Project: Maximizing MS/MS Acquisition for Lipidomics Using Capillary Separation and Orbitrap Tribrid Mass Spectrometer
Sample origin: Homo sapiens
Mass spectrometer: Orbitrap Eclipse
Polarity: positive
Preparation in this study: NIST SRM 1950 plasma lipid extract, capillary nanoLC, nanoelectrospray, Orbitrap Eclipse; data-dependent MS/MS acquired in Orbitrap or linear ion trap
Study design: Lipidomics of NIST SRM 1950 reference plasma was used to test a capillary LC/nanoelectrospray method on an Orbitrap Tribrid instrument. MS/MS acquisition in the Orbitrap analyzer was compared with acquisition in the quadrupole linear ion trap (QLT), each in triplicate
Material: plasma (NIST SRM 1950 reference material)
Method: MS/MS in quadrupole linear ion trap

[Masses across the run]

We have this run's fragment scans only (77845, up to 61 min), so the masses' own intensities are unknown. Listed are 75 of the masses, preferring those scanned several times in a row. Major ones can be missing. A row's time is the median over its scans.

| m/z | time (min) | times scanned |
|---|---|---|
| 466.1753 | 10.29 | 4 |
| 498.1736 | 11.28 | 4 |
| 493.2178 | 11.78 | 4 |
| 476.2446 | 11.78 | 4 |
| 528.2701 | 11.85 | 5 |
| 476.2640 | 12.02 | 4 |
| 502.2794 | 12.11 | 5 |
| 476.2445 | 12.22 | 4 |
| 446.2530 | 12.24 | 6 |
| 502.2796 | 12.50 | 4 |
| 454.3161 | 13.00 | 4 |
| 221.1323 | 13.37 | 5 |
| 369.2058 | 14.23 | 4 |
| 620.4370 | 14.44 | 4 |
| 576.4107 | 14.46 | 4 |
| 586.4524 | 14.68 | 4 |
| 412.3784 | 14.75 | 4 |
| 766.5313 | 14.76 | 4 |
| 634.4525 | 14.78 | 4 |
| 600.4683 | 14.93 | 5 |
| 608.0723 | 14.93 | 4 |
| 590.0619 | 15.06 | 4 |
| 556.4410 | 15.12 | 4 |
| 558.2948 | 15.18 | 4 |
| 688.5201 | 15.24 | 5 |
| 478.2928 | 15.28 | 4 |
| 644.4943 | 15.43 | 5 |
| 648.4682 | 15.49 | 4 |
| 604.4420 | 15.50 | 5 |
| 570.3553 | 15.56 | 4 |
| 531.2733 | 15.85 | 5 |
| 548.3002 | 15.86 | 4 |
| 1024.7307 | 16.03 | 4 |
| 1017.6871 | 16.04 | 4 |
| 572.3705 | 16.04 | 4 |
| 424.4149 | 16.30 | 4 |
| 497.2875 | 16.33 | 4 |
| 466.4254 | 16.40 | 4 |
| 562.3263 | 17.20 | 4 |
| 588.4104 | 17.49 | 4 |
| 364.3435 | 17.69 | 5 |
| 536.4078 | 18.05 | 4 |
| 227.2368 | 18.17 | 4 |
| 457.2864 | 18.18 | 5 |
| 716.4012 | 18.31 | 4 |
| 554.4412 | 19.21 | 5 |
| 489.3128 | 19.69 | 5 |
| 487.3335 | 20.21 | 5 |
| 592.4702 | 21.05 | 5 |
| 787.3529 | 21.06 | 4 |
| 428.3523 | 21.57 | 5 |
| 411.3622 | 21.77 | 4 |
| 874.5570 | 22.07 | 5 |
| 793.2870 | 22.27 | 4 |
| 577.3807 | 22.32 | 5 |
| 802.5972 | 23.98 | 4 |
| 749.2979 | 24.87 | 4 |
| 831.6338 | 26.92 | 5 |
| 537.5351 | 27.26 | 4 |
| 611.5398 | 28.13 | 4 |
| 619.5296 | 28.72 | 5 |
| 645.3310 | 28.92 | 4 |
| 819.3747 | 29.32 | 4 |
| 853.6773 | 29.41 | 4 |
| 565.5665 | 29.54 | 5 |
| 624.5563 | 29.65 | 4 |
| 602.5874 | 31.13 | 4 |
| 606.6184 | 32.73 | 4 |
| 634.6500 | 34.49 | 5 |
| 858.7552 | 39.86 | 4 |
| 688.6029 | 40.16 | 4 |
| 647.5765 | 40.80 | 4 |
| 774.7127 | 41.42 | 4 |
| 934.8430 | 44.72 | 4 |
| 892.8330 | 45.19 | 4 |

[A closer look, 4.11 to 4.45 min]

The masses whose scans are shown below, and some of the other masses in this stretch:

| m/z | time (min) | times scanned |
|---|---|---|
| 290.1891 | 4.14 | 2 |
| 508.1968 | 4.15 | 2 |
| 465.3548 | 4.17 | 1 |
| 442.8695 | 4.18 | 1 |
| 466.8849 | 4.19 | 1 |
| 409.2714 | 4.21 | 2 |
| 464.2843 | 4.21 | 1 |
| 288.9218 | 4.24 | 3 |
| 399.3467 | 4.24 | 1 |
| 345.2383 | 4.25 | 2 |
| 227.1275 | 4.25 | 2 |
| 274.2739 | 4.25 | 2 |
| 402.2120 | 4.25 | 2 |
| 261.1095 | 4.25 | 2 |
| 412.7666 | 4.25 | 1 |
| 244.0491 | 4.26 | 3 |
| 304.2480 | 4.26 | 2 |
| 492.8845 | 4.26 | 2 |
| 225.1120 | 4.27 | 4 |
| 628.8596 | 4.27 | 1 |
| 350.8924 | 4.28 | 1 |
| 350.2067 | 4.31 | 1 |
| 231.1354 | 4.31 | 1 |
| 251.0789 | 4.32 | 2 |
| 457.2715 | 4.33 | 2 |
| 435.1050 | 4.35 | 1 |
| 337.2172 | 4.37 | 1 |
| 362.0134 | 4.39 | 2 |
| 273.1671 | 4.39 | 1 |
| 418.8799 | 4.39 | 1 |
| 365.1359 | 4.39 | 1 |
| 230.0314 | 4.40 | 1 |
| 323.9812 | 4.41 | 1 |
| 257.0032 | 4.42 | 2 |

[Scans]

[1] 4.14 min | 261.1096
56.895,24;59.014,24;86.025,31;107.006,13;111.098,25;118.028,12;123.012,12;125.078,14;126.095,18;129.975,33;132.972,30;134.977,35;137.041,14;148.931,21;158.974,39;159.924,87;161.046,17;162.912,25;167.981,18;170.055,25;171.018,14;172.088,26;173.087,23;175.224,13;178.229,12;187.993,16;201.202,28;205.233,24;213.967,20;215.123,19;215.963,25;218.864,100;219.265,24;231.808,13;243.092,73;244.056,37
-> Not annotated.

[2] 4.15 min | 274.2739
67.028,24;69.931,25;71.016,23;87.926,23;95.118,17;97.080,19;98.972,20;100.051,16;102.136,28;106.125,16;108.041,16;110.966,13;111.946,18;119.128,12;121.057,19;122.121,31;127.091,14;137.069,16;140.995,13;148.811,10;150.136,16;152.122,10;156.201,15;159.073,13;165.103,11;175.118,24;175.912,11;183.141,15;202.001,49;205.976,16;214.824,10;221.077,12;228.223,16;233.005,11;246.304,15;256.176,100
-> Tentative composition C16H36NO2+.

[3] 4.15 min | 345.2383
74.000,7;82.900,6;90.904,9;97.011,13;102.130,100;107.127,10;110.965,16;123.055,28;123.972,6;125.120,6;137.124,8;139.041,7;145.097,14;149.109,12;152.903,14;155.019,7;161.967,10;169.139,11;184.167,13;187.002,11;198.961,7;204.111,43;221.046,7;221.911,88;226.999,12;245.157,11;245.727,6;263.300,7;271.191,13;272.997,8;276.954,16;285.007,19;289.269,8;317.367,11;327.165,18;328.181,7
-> No confident match or formula.

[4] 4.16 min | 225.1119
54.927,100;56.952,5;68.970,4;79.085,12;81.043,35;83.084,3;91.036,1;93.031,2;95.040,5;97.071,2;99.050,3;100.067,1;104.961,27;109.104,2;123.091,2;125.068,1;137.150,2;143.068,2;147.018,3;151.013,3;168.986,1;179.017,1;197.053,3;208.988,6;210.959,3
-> Composition C12H17O4+; not identified further. A better scan would help confirm this.

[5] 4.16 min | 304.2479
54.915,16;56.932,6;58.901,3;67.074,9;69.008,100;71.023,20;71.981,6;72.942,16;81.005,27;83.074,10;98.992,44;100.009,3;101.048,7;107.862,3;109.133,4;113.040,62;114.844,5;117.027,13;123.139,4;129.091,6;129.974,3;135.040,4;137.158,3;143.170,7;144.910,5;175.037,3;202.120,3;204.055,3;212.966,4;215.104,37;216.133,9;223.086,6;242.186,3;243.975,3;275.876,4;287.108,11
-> No annotation.

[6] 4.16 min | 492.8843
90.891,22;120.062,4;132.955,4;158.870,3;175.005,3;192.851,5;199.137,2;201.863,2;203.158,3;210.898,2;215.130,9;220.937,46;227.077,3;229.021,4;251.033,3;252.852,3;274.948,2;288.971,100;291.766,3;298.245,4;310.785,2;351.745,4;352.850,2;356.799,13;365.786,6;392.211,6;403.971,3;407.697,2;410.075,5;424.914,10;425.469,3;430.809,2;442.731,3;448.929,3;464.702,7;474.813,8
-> Reads as inorganic or metal-containing ion.

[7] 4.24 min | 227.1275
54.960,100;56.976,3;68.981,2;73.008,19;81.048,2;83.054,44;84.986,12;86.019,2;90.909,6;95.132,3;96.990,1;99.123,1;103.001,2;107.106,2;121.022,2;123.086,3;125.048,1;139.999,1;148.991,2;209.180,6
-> Composition C12H19O4+; not identified further. A better scan would help confirm this. Some main peaks are unassigned, so the spectrum may be mixed.

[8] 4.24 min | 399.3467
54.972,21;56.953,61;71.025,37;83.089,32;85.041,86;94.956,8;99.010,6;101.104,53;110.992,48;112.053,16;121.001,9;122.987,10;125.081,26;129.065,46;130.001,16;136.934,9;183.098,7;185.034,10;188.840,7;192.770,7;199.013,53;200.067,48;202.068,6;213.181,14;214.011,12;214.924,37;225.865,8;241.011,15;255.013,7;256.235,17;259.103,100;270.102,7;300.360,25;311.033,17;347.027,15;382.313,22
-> Tentative composition C24H47O4+. A better scan would help confirm this. Some main peaks are unassigned, so the spectrum may be mixed.

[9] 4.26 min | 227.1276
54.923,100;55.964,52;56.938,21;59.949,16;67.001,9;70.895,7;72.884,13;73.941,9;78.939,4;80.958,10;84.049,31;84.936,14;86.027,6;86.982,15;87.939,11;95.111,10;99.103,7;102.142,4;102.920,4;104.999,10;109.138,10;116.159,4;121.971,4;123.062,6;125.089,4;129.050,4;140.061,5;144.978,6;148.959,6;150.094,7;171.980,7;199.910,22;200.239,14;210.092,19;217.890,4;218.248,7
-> Composition C12H19O4+; not identified further. A better scan would help confirm this. Some main peaks are unassigned, so the spectrum may be mixed.

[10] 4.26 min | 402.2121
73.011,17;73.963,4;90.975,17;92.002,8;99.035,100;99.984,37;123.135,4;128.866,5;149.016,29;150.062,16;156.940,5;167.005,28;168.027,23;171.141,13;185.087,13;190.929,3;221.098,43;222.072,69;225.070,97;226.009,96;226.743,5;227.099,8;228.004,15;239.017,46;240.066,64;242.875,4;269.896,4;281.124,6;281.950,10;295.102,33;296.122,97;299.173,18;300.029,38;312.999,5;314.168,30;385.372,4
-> Reads as siloxane background ion. A better scan would help confirm this.

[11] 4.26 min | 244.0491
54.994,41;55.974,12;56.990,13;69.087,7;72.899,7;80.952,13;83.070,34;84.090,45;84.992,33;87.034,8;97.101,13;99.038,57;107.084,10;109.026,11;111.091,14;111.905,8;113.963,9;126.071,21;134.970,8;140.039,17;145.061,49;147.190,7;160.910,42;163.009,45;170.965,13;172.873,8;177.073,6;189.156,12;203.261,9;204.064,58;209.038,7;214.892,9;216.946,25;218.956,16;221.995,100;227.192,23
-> Unassigned.

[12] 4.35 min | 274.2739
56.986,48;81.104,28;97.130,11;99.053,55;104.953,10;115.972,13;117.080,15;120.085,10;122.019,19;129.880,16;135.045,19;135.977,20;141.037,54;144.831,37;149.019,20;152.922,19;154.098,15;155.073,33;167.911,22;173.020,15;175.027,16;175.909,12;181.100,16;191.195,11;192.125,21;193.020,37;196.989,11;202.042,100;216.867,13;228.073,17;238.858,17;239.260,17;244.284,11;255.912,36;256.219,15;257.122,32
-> Tentative composition C16H36NO2+.

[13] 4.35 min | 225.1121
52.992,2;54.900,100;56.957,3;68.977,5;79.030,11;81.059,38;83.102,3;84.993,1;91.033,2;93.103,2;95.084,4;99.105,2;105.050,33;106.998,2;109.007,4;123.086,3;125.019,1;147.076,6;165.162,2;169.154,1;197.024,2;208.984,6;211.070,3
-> Composition C12H17O4+; not identified further. A better scan would help confirm this.

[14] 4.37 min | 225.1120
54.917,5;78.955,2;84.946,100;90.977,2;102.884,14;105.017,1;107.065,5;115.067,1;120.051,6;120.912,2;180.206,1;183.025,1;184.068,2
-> Composition C12H17O4+; not identified further. A better scan would help confirm this. Some main peaks are unassigned, so the spectrum may be mixed.

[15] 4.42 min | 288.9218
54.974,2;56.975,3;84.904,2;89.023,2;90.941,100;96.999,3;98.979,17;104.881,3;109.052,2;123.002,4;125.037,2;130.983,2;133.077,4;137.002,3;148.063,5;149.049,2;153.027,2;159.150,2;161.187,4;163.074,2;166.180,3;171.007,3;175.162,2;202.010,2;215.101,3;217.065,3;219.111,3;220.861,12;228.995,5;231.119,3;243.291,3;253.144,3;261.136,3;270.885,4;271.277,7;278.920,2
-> Reads as inorganic or metal-containing ion. A better scan would help confirm this.

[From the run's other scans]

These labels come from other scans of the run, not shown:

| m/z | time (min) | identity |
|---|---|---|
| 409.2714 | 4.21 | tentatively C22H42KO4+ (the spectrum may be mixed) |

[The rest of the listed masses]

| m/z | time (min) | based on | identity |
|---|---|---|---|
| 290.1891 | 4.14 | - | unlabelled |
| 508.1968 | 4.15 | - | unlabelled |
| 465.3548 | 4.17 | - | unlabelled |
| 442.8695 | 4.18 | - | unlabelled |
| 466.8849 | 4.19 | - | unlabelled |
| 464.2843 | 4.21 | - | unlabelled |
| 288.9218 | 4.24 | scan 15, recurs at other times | probably an inorganic or metal-containing ion (perhaps background, or a peak's tail) |
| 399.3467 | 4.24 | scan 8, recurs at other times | tentatively C24H47O4+ (the spectrum may be mixed) (perhaps background, or a peak's tail) |
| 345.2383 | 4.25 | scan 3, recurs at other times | unlabelled (perhaps background, or a peak's tail) |
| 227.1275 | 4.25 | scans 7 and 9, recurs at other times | probably C12H19O4+ (the spectrum may be mixed) (perhaps background, or a peak's tail) |
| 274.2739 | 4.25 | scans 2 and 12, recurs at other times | tentatively C16H36NO2+ (perhaps background, or a peak's tail) |
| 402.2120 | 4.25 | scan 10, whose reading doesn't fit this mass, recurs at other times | unlabelled (perhaps background, or a peak's tail) |
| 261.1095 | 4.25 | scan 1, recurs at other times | unlabelled (perhaps background, or a peak's tail) |
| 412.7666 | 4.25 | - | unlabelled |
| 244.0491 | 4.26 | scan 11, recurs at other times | unlabelled (perhaps background, or a peak's tail) |
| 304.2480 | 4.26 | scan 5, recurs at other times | unlabelled (perhaps background, or a peak's tail) |
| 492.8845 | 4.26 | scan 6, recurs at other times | probably an inorganic or metal-containing ion (perhaps background, or a peak's tail) |
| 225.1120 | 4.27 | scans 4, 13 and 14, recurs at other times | probably C12H17O4+ (perhaps background, or a peak's tail) |
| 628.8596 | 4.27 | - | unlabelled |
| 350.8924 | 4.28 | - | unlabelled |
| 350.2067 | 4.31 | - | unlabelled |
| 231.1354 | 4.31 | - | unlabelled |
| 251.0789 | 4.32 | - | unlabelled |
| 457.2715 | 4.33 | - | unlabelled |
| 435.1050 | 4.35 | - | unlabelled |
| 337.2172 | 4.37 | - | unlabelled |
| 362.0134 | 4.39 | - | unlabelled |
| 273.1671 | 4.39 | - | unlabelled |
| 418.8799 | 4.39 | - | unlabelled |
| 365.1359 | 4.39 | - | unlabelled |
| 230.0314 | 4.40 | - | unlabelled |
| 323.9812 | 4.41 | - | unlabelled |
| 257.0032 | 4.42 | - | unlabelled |